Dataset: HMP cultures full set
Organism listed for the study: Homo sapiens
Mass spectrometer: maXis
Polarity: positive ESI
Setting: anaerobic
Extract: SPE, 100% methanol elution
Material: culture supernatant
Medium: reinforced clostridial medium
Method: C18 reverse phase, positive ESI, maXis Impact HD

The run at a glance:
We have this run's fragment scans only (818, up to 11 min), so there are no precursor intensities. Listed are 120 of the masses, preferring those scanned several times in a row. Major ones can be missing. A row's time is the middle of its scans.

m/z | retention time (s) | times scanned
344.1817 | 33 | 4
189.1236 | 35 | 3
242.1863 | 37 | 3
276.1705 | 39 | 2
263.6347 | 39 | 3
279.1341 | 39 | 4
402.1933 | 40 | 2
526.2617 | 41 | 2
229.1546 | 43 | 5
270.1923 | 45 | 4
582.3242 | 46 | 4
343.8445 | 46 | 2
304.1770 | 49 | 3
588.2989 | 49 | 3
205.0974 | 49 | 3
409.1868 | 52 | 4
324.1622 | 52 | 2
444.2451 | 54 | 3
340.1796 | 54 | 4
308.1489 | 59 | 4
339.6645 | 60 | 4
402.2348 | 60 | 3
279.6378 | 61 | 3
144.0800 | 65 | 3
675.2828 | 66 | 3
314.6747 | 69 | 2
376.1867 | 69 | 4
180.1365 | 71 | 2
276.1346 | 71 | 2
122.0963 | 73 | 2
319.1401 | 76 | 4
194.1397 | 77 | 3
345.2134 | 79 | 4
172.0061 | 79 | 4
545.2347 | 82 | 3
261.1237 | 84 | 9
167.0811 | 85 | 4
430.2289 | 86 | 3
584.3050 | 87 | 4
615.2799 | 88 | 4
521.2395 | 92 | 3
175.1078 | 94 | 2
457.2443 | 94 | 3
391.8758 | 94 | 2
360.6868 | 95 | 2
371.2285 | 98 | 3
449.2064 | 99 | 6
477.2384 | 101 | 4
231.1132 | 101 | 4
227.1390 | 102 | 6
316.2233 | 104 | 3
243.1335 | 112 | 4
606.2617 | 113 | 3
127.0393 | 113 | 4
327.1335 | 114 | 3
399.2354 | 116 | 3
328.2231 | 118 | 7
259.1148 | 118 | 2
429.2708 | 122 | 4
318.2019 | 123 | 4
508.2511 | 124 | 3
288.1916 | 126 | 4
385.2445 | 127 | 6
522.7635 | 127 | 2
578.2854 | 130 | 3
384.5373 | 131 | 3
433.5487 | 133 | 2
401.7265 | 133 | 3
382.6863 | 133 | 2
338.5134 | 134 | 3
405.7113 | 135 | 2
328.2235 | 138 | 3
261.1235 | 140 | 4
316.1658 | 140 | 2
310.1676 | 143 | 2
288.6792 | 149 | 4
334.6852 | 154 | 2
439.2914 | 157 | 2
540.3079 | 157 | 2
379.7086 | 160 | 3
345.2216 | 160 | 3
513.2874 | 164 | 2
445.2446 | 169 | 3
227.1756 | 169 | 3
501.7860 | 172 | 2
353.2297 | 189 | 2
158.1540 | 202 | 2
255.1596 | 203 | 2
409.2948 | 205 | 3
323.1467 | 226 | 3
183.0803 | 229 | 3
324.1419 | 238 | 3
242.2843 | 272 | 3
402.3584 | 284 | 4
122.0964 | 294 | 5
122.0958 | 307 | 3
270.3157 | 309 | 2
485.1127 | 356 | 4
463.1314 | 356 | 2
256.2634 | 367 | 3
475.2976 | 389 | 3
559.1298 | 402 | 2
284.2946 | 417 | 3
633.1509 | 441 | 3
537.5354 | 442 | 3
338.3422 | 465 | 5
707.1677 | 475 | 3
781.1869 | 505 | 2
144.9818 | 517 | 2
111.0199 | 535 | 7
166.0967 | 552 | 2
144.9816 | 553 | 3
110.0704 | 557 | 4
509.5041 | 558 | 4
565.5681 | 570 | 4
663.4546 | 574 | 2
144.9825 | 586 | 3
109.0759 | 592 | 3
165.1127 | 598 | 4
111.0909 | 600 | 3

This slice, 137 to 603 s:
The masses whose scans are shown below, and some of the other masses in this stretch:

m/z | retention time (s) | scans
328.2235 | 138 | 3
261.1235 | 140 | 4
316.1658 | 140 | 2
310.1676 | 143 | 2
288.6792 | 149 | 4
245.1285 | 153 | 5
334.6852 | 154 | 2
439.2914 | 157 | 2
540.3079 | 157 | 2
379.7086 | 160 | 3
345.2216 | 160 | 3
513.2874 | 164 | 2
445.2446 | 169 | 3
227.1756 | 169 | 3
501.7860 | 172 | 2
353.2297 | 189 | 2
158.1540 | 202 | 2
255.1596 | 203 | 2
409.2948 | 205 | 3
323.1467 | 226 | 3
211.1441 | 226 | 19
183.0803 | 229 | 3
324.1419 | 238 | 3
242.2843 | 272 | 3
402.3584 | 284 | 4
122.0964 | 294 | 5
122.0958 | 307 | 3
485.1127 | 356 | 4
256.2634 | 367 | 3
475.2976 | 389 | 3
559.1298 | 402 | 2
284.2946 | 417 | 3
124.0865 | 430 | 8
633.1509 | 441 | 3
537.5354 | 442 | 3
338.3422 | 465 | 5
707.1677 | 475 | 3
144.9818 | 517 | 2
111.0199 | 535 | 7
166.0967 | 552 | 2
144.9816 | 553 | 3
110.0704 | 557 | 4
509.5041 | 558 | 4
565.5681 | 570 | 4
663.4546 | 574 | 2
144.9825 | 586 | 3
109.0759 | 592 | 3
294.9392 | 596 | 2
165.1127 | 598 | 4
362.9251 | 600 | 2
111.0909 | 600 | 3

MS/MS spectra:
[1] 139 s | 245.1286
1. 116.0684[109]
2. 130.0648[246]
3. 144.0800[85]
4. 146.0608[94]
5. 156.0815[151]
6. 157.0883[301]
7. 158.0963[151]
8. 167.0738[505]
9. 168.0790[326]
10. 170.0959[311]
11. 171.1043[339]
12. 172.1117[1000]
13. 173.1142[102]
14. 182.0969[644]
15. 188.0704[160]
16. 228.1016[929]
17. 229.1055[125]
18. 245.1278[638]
Composition C14H17N2O2+; not identified further. Confidence 1.00.
Peak assignments: m/z 130.0648 C9H8N+; m/z 144.0800 C10H10N+; m/z 146.0608 C9H8NO+ loss of C5H9NO; m/z 156.0815 C11H10N+ loss of C3H7NO2; m/z 157.0883 C11H11N+•; m/z 158.0963 C11H12N+ loss of C3H5NO2; m/z 167.0738 C12H9N+•; m/z 168.0790 C12H10N+ loss of C2H7NO2; m/z 170.0959 C12H12N+ loss of C2H5NO2; m/z 171.1043 C12H13N+•; m/z 172.1117 C12H14N+ loss of C2H3NO2; m/z 182.0969 C13H12N+ loss of CH5NO2; m/z 188.0704 C11H10NO2+ loss of C3H7N; m/z 228.1016 C14H14NO2+ loss of NH3; m/z 245.1278 precursor

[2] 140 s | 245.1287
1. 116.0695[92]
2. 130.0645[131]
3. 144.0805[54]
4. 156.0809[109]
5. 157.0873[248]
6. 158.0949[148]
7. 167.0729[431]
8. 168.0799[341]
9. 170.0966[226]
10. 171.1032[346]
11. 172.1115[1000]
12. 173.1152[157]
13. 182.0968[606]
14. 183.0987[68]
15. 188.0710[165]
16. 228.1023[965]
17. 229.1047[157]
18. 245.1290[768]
Composition C14H17N2O2+; not identified further. Confidence 1.00.
Peak assignments: m/z 116.0695 C5H10NO2+; m/z 130.0645 C9H8N+; m/z 144.0805 C10H10N+; m/z 156.0809 C11H10N+ loss of C3H7NO2; m/z 157.0873 C11H11N+•; m/z 158.0949 C11H12N+ loss of C3H5NO2; m/z 167.0729 C12H9N+•; m/z 168.0799 C12H10N+ loss of C2H7NO2; m/z 170.0966 C12H12N+ loss of C2H5NO2; m/z 171.1032 C12H13N+•; m/z 172.1115 C12H14N+ loss of C2H3NO2; m/z 182.0968 C13H12N+ loss of CH5NO2; m/z 188.0710 C11H10NO2+ loss of C3H7N; m/z 228.1023 C14H14NO2+ loss of NH3; m/z 245.1290 precursor

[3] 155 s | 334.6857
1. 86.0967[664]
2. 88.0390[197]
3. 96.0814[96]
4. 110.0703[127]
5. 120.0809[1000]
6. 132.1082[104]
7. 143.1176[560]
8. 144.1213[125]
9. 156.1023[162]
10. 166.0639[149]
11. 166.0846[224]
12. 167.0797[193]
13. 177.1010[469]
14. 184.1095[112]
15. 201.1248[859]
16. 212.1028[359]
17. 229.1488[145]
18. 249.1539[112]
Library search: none. No confident formula. By mass alone: 120.0809 C8H10N+, 96.0814 C6H10N+, 88.0390 C3H6NO2+, 86.0967 C5H12N+.

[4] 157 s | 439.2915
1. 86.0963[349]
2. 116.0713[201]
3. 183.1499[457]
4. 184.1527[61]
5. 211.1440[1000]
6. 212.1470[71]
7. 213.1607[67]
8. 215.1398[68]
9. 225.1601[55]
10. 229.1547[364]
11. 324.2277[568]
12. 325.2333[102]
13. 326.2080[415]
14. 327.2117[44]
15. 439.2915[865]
Ion C22H39N4O5+, likely [M+H]+ of C22H38N4O5; structure open. Confidence 0.97. Likely class: Polypeptides.
Peak assignments: m/z 86.0963 C5H12N+; m/z 116.0713 C5H10NO2+; m/z 183.1499 C10H19N2O+; m/z 211.1440 C11H19N2O2+; m/z 213.1607 C11H21N2O2+; m/z 215.1398 C10H19N2O3+; m/z 225.1601 C12H21N2O2+; m/z 229.1547 C11H21N2O3+; m/z 324.2277 C17H30N3O3+; m/z 439.2915 precursor
Structure candidates for C22H38N4O5 [M+H]+, most likely first: 0.07 CC(C)CC(N)C(=O)N1CCCC1C(=O)NC(CC(C)C)C(=O)N1CCCC1C(=O)O (in silico); 0.04 CCC(C)C(N)C(=O)N1CCCC1C(=O)NC(CC(C)C)C(=O)N1CCCC1C(=O)O (in silico); 0.03 CCC(C)C(NC(=O)C1CCCN1C(=O)C(N)CC(C)C)C(=O)N1CCCC1C(=O)O (in silico); 0.86 something else

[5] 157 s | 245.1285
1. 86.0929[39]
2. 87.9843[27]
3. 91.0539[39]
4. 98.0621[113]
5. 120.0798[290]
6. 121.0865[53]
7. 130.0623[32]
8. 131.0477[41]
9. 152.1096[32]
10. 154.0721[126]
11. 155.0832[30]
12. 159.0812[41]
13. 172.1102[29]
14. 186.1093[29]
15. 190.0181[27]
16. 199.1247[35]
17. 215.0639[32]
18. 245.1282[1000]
Ion C14H17N2O2+, likely [M+H]+ of C14H16N2O2; structure open. Confidence 0.89. Likely class: Carboxylic acids and derivatives.
Peak assignments: m/z 91.0539 C7H7+; m/z 120.0798 C8H10N+; m/z 131.0477 C9H7O+; m/z 154.0721 C7H10N2O2+•; m/z 159.0812 C11H11O+ loss of C3H6N2O; m/z 245.1282 precursor
Structure candidates for C14H16N2O2 [M+H]+, most likely first: 0.25 cyclo(L-Phe-D-Pro), O=C1NC(Cc2ccccc2)C(=O)N2CCCC12; 0.75 something else

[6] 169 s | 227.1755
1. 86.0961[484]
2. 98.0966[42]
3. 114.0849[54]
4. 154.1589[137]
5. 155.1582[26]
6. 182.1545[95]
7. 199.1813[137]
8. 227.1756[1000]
Ion C12H23N2O2+, likely [M+H]+ of C12H22N2O2; structure open. Confidence 0.95.
Peak assignments: m/z 86.0961 C5H12N+; m/z 98.0966 C6H12N+; m/z 154.1589 C10H20N+ loss of C2H3NO2; m/z 182.1545 C11H20NO+ loss of CH3NO; m/z 199.1813 C11H23N2O+ loss of CO; m/z 227.1756 precursor
Structure candidates for C12H22N2O2 [M+H]+, most likely first: 0.51 Cyclo(L-leucyl-leucyl), CC(C)CC1NC(=O)C(CC(C)C)NC1=O; 0.04 Cyclo-(Leu-Ile), CCC(C)C1N=C(O)C(CC(C)C)N=C1O; 0.45 something else

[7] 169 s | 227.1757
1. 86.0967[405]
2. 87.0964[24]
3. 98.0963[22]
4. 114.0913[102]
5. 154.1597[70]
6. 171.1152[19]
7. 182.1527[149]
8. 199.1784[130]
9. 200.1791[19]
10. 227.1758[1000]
Ion C12H23N2O2+, likely [M+H]+ of C12H22N2O2; structure open. Confidence 0.97.
Peak assignments: m/z 86.0967 C5H12N+; m/z 98.0963 C6H12N+; m/z 114.0913 C6H12NO+; m/z 154.1597 C10H20N+ loss of C2H3NO2; m/z 182.1527 C11H20NO+ loss of CH3NO; m/z 199.1784 C11H23N2O+ loss of CO; m/z 227.1758 precursor
Structure candidates for C12H22N2O2 [M+H]+, most likely first: 0.51 Cyclo(L-leucyl-leucyl), CC(C)CC1NC(=O)C(CC(C)C)NC1=O; 0.04 Cyclo-(Leu-Ile), CCC(C)C1N=C(O)C(CC(C)C)N=C1O; 0.45 something else

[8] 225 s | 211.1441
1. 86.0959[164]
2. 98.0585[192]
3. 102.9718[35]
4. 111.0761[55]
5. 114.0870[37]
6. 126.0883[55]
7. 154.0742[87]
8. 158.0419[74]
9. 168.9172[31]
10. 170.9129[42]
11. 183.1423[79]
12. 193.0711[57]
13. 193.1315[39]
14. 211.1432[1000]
Ion C11H19N2O2+, likely [M+H]+ of C11H18N2O2; structure open. Confidence 0.91. Likely class: Carboxylic acids and derivatives.
Peak assignments: m/z 86.0959 C5H12N+; m/z 98.0585 C5H8NO+; m/z 154.0742 C7H10N2O2+•; m/z 193.1315 C11H17N2O+ loss of H2O; m/z 211.1432 precursor
Structure candidates for C11H18N2O2 [M+H]+, most likely first: 0.19 Cyclo(proline-leucine), CC(C)CC1NC(=O)C2CCCN2C1=O; 0.81 something else

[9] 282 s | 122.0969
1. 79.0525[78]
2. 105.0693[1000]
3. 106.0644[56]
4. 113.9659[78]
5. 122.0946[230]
Composition C8H12N+; not identified further. Confidence 1.00. Likely class: Benzene and substituted derivatives.
Peak assignments: m/z 105.0693 C8H9+ loss of NH3; m/z 106.0644 C7H8N+ loss of CH4; m/z 122.0946 precursor

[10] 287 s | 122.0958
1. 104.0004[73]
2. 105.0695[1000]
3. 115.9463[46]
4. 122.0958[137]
Composition C8H12N+; not identified further. Confidence 1.00.
Peak assignments: m/z 105.0695 C8H9+ loss of NH3; m/z 122.0958 precursor

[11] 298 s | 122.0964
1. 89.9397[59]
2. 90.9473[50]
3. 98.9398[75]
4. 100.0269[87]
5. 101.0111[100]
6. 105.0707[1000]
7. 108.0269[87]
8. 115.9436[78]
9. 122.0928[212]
Composition C8H12N+; not identified further. Confidence 1.00.
Peak assignments: m/z 105.0707 C8H9+ loss of NH3

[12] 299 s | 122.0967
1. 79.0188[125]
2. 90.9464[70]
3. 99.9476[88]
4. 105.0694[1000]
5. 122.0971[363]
Composition C8H12N+; not identified further. Confidence 1.00.
Peak assignments: m/z 105.0694 C8H9+ loss of NH3; m/z 122.0971 precursor

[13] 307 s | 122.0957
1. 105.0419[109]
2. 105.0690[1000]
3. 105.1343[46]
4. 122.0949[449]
Composition C8H12N+; not identified further. Confidence 0.97.
Peak assignments: m/z 105.0690 C8H9+ loss of NH3; m/z 122.0949 precursor

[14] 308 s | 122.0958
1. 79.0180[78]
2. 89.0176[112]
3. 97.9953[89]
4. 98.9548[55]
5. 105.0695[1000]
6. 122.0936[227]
Composition C8H12N+; not identified further. Confidence 1.00.
Peak assignments: m/z 105.0695 C8H9+ loss of NH3

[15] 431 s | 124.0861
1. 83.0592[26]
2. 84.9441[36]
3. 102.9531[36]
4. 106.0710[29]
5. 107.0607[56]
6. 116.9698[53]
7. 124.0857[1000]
Composition C6H10N3+; not identified further. This scan alone may not settle the call.

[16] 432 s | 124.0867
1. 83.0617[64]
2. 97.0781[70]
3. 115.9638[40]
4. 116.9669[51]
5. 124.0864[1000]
Composition C6H10N3+; not identified further. This scan alone may not settle the call.

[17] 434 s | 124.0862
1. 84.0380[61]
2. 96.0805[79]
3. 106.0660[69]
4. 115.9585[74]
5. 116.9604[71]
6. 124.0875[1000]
Best ion formula, uncertain: C6H10N3+. This scan alone may not settle the call.

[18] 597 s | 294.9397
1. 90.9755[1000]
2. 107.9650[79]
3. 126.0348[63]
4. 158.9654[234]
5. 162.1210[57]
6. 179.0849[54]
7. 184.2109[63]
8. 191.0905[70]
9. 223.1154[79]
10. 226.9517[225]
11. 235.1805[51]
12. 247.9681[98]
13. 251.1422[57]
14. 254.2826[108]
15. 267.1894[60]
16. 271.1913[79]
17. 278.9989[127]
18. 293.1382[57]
Reads as salt cluster ion. Confidence 0.80.

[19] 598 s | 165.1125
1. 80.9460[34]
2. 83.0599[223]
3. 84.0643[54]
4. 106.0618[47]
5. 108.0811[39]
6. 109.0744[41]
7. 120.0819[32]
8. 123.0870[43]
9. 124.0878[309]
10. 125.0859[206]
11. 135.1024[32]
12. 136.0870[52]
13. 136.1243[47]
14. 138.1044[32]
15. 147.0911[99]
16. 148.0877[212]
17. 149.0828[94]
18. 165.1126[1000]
Composition C8H13N4+; not identified further. This scan alone may not settle the call. Confidence 0.91.
Peak assignments: m/z 83.0599 C4H7N2+ loss of C4H6N2; m/z 108.0811 C7H10N+ loss of CH3N3; m/z 124.0878 C6H10N3+ loss of C2H3N; m/z 136.0870 C7H10N3+ loss of CH3N; m/z 148.0877 C8H10N3+ loss of NH3; m/z 149.0828 C7H9N4+ loss of CH4; m/z 165.1126 precursor

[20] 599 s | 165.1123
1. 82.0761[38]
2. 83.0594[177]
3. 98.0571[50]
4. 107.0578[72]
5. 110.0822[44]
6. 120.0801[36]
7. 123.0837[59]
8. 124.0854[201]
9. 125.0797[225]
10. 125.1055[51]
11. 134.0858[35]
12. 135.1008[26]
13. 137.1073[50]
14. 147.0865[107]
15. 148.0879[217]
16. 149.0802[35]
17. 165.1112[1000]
The ion at 83.0594 would be the monomer if this is a proton-bound dimer. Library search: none. No confident formula. Losses from the precursor: CH2O to 135.1008. By mass alone: 137.1073 C8H13N2+, 135.1008 C6H15O3+, 120.0801 C8H10N+.

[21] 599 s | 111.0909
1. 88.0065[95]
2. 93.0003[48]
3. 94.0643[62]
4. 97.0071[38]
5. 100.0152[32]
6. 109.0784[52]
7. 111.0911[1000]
Best ion formula, uncertain: C6H11N2+. This scan alone may not settle the call.

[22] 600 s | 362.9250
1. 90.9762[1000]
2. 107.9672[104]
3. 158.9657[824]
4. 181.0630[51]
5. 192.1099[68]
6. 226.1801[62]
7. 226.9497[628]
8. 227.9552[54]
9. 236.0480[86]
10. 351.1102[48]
Reads as salt cluster ion. Confidence 0.80.

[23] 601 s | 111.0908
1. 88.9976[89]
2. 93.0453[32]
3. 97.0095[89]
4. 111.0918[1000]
Best ion formula, uncertain: C6H11N2+. This scan alone may not settle the call.

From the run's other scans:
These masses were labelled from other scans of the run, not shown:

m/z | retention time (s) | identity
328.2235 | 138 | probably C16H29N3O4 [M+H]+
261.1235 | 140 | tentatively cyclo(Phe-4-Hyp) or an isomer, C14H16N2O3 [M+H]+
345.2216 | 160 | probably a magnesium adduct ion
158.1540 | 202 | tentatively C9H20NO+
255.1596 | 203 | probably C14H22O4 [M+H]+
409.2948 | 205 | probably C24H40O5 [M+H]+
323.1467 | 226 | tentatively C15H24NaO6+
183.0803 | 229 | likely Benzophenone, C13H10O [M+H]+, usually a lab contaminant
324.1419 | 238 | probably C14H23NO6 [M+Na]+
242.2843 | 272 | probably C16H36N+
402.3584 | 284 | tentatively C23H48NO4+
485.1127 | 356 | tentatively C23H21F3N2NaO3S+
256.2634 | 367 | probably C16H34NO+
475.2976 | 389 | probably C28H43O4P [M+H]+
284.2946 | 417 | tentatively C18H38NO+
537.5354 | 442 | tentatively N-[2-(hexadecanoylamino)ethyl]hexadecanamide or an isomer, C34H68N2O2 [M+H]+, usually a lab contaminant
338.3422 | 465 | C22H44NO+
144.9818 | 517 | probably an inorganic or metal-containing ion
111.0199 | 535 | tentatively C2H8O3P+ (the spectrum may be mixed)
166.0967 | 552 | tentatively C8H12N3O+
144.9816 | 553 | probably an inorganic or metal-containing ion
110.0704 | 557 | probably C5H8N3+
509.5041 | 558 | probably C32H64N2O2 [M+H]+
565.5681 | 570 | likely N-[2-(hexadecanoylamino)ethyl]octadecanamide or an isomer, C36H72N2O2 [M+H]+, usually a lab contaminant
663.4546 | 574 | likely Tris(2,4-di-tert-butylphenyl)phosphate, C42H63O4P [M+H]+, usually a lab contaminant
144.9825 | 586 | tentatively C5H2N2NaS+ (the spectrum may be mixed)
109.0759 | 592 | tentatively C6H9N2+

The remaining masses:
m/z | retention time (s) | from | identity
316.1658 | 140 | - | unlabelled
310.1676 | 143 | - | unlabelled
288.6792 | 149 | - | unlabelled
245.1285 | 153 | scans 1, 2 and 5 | probably C14H16N2O2 [M+H]+
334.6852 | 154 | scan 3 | unlabelled
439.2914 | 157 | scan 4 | probably C22H38N4O5 [M+H]+
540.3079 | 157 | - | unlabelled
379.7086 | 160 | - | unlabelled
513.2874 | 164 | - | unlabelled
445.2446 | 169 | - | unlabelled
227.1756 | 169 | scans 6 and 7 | probably C12H22N2O2 [M+H]+
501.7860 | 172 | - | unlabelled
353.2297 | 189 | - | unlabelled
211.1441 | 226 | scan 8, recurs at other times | probably C11H18N2O2 [M+H]+ (perhaps background, or a peak's tail)
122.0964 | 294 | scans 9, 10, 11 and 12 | C8H12N+
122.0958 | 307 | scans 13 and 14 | C8H12N+
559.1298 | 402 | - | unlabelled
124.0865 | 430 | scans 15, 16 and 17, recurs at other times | probably C6H10N3+ (perhaps background, or a peak's tail)
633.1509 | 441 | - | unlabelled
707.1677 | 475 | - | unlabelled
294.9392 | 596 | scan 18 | probably a salt cluster ion
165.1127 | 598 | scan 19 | probably C8H13N4+
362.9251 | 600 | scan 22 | probably a salt cluster ion
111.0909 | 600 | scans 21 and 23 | tentatively C6H11N2+